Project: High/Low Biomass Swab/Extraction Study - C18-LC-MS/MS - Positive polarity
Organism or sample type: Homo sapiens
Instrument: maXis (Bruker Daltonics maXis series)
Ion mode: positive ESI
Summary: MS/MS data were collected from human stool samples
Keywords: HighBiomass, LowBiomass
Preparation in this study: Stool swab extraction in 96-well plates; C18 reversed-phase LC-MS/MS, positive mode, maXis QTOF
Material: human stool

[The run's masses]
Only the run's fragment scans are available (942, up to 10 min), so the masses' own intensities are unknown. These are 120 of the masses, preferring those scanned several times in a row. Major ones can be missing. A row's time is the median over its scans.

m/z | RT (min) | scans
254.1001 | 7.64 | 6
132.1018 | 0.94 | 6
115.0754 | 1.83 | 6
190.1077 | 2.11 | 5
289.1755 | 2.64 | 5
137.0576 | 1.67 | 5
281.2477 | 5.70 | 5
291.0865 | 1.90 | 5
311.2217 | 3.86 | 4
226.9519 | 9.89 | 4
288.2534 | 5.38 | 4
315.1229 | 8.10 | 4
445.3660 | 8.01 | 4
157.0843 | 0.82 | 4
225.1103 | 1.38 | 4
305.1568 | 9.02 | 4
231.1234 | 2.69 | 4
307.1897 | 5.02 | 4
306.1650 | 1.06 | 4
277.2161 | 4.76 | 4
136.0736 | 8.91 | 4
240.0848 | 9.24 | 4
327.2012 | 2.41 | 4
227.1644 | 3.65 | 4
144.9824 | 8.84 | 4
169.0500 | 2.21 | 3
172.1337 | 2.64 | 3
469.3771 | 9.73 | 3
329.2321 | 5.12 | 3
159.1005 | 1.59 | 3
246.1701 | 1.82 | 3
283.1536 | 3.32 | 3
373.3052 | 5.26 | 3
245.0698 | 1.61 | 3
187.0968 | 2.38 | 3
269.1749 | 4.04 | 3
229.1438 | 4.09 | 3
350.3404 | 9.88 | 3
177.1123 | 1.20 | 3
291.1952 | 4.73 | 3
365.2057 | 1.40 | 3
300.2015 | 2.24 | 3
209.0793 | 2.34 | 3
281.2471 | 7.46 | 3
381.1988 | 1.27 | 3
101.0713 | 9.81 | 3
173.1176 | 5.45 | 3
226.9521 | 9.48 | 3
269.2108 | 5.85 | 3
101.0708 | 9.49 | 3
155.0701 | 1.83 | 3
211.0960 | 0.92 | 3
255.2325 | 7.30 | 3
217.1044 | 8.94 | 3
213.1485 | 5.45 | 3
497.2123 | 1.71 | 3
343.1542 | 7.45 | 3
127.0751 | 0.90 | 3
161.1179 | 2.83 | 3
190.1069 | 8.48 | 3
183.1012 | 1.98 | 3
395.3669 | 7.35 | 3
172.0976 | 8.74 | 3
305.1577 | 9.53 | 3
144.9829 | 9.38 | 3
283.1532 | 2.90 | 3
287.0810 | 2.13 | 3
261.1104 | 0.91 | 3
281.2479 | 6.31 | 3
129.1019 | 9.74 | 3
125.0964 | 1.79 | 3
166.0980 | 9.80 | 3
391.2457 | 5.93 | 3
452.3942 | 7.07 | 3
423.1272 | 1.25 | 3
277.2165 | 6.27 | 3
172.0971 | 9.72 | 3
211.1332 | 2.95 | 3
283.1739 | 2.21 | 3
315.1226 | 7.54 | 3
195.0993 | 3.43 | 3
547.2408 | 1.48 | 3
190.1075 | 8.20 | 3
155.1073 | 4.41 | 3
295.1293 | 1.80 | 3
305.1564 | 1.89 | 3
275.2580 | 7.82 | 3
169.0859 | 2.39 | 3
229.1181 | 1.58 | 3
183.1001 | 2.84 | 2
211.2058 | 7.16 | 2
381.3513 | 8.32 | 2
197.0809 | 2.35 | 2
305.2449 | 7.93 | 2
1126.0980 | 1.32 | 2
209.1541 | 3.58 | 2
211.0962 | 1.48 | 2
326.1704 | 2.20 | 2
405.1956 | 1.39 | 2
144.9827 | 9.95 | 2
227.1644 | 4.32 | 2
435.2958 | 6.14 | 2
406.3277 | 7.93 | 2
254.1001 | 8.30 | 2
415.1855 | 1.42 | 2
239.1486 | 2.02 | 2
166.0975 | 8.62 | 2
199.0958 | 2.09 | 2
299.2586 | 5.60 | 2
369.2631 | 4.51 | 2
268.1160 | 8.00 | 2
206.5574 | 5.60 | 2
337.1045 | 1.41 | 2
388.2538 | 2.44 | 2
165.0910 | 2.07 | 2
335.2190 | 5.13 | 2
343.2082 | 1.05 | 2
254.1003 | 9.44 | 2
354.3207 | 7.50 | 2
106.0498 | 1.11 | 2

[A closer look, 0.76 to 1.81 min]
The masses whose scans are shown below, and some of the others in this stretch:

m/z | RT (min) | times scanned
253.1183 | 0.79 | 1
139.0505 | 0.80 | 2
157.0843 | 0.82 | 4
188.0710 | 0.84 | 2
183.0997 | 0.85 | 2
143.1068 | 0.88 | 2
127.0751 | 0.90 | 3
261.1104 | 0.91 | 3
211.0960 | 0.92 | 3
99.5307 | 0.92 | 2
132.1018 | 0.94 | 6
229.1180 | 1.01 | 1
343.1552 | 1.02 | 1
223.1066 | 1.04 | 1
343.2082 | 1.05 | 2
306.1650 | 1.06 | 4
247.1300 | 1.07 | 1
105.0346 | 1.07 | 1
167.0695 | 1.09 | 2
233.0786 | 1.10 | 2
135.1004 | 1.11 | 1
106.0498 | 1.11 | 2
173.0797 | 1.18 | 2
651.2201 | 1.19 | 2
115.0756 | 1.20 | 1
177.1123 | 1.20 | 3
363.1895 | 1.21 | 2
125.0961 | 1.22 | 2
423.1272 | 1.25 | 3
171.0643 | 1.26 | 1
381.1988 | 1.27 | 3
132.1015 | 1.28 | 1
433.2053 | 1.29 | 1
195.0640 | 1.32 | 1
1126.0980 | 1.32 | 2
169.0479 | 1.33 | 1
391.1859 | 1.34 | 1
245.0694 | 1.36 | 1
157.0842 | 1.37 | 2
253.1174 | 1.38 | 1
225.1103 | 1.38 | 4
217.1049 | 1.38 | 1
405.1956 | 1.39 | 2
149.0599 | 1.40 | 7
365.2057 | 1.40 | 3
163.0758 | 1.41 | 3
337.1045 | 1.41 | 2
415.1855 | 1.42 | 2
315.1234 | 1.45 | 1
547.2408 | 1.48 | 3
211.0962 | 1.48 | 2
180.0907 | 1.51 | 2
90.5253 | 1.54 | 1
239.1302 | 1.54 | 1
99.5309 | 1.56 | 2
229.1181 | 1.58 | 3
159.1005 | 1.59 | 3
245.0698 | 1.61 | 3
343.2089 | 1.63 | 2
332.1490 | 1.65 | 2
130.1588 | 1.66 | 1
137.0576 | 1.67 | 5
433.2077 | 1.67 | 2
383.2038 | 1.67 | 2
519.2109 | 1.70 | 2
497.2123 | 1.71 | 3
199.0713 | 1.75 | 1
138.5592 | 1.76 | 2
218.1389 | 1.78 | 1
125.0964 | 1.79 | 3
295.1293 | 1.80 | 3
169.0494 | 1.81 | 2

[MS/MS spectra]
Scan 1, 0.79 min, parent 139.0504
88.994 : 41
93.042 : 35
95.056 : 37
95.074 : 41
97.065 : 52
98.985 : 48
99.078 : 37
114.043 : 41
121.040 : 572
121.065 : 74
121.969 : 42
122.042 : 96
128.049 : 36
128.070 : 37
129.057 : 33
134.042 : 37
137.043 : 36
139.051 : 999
Likely formula C6H6N2O2 ([M+H]+, ion C6H7N2O2+). Confidence 0.90.
Structure candidates for C6H6N2O2 [M+H]+, most likely first:
- Urocanic acid, O=C(O)C=Cc1cnc[nH]1, p=0.32
- 2-aminonicotinic acid, Nc1ncccc1C(=O)O, p=0.04
- other, p=0.64
Annotated peaks:
- 139.051 C6H7N2O2+ precursor
- 121.040 C6H5N2O+

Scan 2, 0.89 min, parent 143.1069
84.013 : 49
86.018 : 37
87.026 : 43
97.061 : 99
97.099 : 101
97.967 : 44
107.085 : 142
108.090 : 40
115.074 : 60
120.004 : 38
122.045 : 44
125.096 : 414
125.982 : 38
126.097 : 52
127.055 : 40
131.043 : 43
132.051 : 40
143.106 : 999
The ion is C8H15O2+. Confidence 1.00. Likely class: Lactones.
Structure candidates for C8H14O2 [M+H]+, most likely first:
- CCCC1CCCC(=O)O1, p=0.23
- 2-ethyl-2-methyloxan-3-one, CCC1(C)OCCCC1=O, p=0.05
- 7-ethyloxepan-2-one, CCC1CCCCC(=O)O1, p=0.04
- gamma-Octanolactone, CCCCC1CCC(=O)O1, p=0.04
- other, p=0.64
Annotated peaks:
- 143.106 C8H15O2+ precursor
- 125.096 C8H13O+
- 107.085 C8H11+

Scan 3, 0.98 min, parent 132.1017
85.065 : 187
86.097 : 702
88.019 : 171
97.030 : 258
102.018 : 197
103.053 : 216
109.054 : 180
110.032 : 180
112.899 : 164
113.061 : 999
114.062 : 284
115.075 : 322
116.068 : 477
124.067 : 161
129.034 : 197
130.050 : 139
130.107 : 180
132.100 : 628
Mass differences fit NH3 to 115.075. By mass alone: 86.097 C5H12N+. Often a marker: 86.097 (leucine or isoleucine immonium); isomers are possible.

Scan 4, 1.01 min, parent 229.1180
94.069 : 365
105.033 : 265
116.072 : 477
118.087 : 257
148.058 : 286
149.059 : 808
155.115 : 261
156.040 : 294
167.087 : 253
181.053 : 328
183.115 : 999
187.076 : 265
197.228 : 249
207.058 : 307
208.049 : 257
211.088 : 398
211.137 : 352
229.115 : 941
By mass alone: 118.087 C5H12NO2+, 116.072 C5H10NO2+.

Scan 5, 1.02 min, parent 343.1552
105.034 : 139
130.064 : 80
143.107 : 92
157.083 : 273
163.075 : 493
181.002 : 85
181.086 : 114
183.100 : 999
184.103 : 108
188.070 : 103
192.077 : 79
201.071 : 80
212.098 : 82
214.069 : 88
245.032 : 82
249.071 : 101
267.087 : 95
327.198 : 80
Likely formula C20H22O5 ([M+H]+, ion C20H23O5+).

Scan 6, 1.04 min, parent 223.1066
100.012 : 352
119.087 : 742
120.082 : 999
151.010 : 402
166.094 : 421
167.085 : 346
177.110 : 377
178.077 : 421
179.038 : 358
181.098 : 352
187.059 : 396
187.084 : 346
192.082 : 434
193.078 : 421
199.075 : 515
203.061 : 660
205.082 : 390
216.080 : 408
Ion formula probably C11H15N2O3+. This scan alone may not settle the call. Much of the strong signal is not assigned to this ion.

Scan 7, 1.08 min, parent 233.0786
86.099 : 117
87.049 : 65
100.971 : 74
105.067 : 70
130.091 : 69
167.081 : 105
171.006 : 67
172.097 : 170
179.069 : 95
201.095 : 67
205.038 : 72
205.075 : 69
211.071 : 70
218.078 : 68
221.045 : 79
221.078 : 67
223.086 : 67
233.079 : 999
Ion formula probably C11H14NaO4+. This ion alone may not settle the call.

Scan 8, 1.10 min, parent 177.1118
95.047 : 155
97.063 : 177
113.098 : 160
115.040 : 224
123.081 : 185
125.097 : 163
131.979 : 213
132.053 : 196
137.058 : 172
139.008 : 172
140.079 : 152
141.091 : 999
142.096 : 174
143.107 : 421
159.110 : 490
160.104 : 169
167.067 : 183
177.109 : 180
Ion formula probably C8H17O4+. Much of the strong signal is not assigned to this ion.

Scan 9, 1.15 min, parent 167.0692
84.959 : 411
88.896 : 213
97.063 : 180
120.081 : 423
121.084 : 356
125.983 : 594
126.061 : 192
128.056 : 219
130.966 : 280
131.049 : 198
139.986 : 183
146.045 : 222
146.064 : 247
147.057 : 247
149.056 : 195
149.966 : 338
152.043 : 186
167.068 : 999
Mass differences fit 2 H2O to 131.049.

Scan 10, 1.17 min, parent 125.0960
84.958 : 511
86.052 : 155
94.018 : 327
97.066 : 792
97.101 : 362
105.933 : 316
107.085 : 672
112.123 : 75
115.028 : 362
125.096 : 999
Ion formula probably C8H13O+. Confidence 0.85.
Structure candidates for C8H12O [M+H]+, most likely first:
- 2-methyl-5-propa-1,2-dienyloxolane, C=C=CC1CCC(C)O1, p=0.10
- 2-ethenyl-3-methylideneoxane, C=CC1OCCCC1=C, p=0.05
- 5-ethenyl-2-methyl-3-methylideneoxolane, C=CC1CC(=C)C(C)O1, p=0.05
- 2-ethyl-3-methylcyclopent-2-en-1-one, CCC1=C(C)CCC1=O, p=0.04
- other, p=0.76
Annotated peaks:
- 125.096 C8H13O+ precursor
- 107.085 C8H11+
- 97.101 C7H13+
- 97.066 C6H9O+

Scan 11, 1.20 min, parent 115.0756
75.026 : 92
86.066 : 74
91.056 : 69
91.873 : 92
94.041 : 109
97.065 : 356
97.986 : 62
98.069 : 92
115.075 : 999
Likely formula C6H10O2 ([M+H]+, ion C6H11O2+).

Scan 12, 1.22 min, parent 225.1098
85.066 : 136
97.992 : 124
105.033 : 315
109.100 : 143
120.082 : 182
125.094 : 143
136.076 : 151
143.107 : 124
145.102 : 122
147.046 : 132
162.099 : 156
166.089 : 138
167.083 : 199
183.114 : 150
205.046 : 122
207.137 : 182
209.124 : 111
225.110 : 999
Not annotated.

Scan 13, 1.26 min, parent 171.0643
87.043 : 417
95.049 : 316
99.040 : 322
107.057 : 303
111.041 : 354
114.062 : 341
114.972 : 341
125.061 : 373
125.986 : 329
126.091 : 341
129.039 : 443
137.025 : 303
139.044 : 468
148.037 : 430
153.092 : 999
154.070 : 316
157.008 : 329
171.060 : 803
By mass alone: 87.043 C4H7O2+.

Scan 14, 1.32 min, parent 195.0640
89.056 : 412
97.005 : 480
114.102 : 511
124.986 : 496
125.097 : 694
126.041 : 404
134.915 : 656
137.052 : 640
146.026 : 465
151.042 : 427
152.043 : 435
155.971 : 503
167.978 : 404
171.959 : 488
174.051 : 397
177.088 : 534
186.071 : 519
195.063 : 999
Ion formula probably C10H11O4+. This scan alone may not settle the call. Much of the strong signal is not assigned to this ion.

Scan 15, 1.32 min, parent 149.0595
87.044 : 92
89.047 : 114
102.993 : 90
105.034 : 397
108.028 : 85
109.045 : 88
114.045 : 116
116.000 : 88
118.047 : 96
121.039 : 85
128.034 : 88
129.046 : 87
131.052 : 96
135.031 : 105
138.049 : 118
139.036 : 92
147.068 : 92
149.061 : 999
Ion formula probably C9H9O2+.

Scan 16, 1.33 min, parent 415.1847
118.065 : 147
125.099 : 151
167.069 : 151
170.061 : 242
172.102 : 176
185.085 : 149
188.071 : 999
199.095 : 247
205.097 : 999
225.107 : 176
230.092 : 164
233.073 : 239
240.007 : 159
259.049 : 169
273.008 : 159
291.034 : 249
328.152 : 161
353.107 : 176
Ion formula probably C22H27N2O6+. This scan alone may not settle the call. Confidence 0.51.
Annotated peaks:
- 328.152 C19H22NO4+
- 225.107 C7H17N2O6+
- 205.097 C11H13N2O2+
- 188.071 C11H10NO2+
- 170.061 C11H8NO+
- 167.069 C9H11O3+
- 118.065 C8H8N+

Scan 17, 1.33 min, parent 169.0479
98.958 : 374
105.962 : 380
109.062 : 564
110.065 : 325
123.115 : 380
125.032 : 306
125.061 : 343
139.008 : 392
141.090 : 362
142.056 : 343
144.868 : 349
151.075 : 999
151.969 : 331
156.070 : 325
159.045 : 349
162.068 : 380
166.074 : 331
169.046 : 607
Unassigned.

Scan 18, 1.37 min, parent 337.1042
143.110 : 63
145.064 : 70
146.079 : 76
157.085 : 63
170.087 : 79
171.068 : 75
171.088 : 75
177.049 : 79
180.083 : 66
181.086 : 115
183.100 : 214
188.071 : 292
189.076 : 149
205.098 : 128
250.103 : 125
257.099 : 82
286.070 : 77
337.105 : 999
Ion formula probably C18H18NaO5+. This ion alone may not settle the call.

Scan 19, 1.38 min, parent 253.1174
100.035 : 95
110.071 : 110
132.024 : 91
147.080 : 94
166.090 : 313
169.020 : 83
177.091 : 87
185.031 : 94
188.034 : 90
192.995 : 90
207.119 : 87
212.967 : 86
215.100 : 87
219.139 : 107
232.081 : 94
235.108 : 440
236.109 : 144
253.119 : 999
Mass differences fit H2O to 235.108.

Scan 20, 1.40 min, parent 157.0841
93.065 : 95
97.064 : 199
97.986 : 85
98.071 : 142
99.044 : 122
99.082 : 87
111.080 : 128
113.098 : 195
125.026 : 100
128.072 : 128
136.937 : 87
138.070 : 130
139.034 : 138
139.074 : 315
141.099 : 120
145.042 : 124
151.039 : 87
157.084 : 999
Ion formula probably C6H14NaO3+. This ion alone may not settle the call.

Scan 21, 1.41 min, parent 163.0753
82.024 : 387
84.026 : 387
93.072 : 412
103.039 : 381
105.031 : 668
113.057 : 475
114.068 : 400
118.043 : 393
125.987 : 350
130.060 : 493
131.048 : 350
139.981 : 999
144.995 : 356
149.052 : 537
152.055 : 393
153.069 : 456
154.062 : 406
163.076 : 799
Ion formula probably C10H11O2+. Much of the strong signal is not assigned to this ion.

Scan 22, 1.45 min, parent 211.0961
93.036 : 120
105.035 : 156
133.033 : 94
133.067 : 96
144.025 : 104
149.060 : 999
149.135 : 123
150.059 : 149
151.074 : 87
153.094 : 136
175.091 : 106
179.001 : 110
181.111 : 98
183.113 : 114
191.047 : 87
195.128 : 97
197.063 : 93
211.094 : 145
Ion formula probably C11H15O4+. Confidence 0.59.
Structure candidates for C11H14O4 [M+H]+, most likely first:
- 2-(2-Hydroxyethoxy)ethyl benzoate, O=C(OCCOCCO)c1ccccc1, p=0.13
- other, p=0.87
Annotated peaks:
- 149.060 C9H9O2+
- 105.035 C7H5O+

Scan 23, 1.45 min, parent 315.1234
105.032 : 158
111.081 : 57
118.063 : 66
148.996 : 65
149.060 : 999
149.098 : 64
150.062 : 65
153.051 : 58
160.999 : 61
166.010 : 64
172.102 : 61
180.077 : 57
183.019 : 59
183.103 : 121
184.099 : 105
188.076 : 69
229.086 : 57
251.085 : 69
Tentatively Diethylene glycol dibenzoate, O=C(OCCOCCOC(=O)c1ccccc1)c1ccccc1 or a related isomer (C18H18O5, [M+H]+). Confidence 0.57.
Structure candidates for C18H18O5 [M+H]+, most likely first:
- Diethylene glycol dibenzoate, O=C(OCCOCCOC(=O)c1ccccc1)c1ccccc1, p=0.43
- other, p=0.57
Annotated peaks:
- 229.086 C14H13O3+
- 183.103 C10H15O3+
- 149.060 C9H9O2+
- 111.081 C7H11O+

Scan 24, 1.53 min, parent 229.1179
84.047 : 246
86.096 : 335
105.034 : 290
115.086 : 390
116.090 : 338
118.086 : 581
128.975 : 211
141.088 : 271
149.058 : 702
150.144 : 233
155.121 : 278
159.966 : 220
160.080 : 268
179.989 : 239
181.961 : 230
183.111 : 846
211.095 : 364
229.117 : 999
The ion is C10H17N2O4+. This scan alone may not settle the call.

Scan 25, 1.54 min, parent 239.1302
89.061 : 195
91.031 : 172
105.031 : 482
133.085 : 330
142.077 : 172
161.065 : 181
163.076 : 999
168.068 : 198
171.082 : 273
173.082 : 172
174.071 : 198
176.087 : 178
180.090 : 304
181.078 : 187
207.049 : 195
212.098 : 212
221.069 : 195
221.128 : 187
Ion formula probably C13H19O4+. This scan alone may not settle the call. Much of the strong signal is not assigned to this ion.

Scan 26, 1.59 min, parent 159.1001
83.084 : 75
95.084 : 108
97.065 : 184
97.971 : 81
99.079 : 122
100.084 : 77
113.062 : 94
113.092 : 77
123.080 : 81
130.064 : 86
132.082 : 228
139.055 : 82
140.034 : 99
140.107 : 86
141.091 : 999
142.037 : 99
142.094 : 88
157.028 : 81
Mass differences fit C2H4O2 to 99.079, CH2O2 + H2O to 95.084. By mass alone: 83.084 C6H11+.

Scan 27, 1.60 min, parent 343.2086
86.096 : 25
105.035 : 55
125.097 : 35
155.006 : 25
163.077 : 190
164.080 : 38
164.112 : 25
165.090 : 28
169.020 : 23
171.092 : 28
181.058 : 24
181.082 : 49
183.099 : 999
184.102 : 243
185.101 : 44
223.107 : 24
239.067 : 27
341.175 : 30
The ion is C16H32NaO6+. Confidence 0.97.
Annotated peaks:
- 183.099 C8H16NaO3+
- 181.082 C8H14NaO3+
- 163.077 C10H11O2+
- 105.035 C7H5O+

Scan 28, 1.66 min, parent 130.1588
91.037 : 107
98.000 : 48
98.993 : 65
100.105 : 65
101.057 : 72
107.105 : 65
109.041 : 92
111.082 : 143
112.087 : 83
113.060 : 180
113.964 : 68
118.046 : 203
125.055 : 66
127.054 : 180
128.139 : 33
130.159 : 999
Ion formula probably C8H20N+. This scan alone may not settle the call.

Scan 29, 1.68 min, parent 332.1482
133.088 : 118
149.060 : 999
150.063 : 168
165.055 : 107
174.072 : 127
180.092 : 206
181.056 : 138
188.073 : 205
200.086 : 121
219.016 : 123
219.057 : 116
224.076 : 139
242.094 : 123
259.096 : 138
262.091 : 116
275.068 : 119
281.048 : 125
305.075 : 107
Likely formula C18H21NO5 ([M+H]+, ion C18H22NO5+). This scan alone may not settle the call. Confidence 0.70.
Structure candidates for C18H18O5 [M+NH4]+, most likely first:
- Diethylene glycol dibenzoate, O=C(OCCOCCOC(=O)c1ccccc1)c1ccccc1, p=0.11
- other, p=0.89
Annotated peaks:
- 259.096 C15H15O4+
- 188.073 C11H10NO2+
- 165.055 C9H9O3+
- 149.060 C9H9O2+

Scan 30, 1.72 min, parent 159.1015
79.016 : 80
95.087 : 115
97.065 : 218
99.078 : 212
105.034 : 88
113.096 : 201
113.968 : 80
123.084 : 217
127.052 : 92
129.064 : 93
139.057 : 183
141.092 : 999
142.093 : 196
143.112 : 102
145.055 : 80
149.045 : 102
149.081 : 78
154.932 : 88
The ion is C8H15O3+. Confidence 0.97.
Annotated peaks:
- 141.092 C8H13O2+
- 113.096 C7H13O+
- 97.065 C6H9O+
- 95.087 C7H11+

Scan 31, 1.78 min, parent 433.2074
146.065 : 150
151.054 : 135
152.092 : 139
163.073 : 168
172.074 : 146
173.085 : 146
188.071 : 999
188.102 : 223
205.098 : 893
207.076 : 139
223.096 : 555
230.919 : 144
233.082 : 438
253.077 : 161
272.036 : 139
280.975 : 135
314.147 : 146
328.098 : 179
No confident match or formula.

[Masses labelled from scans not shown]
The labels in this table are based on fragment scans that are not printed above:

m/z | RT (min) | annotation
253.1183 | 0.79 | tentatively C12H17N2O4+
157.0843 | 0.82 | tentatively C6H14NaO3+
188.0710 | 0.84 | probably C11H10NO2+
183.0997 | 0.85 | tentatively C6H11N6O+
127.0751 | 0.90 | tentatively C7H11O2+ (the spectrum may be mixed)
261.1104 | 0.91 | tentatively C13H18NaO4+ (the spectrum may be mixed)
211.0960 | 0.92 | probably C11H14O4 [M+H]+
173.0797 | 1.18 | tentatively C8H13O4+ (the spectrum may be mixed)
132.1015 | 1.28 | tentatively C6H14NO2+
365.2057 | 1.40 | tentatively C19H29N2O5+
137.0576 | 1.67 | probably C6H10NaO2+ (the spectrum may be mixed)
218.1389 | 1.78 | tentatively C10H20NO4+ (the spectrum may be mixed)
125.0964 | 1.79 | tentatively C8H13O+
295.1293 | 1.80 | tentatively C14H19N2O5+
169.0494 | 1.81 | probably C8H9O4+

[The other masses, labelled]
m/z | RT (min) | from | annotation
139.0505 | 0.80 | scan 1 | probably C6H6N2O2 [M+H]+
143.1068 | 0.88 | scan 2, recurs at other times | C8H15O2+ (perhaps background, or a peak's tail)
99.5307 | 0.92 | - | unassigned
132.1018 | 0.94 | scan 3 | unassigned
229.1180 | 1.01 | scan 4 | unassigned
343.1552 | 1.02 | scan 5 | probably C20H22O5 [M+H]+
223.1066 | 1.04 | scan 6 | tentatively C11H15N2O3+ (the spectrum may be mixed)
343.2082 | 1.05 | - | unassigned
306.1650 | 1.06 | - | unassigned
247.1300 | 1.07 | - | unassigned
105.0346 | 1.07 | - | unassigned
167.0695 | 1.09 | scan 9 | unassigned
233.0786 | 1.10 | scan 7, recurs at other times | tentatively C11H14NaO4+ (perhaps background, or a peak's tail)
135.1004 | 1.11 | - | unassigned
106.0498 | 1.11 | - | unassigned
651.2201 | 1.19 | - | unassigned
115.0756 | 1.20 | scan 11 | probably C6H10O2 [M+H]+
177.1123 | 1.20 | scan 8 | tentatively C8H17O4+ (the spectrum may be mixed)
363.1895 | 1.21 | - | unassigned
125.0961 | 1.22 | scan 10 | tentatively C8H13O+
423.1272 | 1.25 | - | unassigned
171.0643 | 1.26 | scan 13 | unassigned
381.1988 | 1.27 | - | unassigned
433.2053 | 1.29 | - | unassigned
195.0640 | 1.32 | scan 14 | tentatively C10H11O4+ (the spectrum may be mixed)
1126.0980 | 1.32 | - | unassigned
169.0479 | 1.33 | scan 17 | unassigned
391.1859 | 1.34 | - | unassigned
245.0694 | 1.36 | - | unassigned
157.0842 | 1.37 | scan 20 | tentatively C6H14NaO3+
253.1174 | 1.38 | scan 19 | unassigned
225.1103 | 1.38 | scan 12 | unassigned
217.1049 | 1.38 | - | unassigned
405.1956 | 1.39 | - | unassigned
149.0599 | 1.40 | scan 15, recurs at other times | tentatively C9H9O2+ (perhaps background, or a peak's tail)
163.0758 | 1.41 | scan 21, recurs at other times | tentatively C10H11O2+ (the spectrum may be mixed) (perhaps background, or a peak's tail)
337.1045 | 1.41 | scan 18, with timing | probably [M+Na]+ of the molecule that gives 315.1234 (tentatively Diethylene glycol dibenzoate or an isomer), usually a lab contaminant
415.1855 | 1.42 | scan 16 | tentatively C22H27N2O6+
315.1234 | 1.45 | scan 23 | tentatively Diethylene glycol dibenzoate or an isomer, C18H18O5 [M+H]+, usually a lab contaminant
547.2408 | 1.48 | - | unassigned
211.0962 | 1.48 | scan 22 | tentatively C11H15O4+
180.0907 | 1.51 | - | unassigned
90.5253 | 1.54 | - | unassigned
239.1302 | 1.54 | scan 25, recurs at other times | tentatively C13H19O4+ (the spectrum may be mixed) (perhaps background, or a peak's tail)
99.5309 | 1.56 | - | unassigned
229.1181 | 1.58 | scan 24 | probably C10H17N2O4+
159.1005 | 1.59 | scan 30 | C8H15O3+
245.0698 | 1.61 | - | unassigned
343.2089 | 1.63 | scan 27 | C16H32NaO6+
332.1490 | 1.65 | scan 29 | probably C18H21NO5 [M+H]+
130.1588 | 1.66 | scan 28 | tentatively C8H20N+
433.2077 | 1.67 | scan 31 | unassigned
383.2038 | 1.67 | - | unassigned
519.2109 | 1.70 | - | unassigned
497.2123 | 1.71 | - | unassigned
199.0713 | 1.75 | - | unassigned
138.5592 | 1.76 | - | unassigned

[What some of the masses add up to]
- At 1.45 min, 2 masses probably come from one molecule, tentatively Diethylene glycol dibenzoate or an isomer (C18H18O5), usually a lab contaminant: 315.1234 [M+H]+ and 337.1045 [M+Na]+.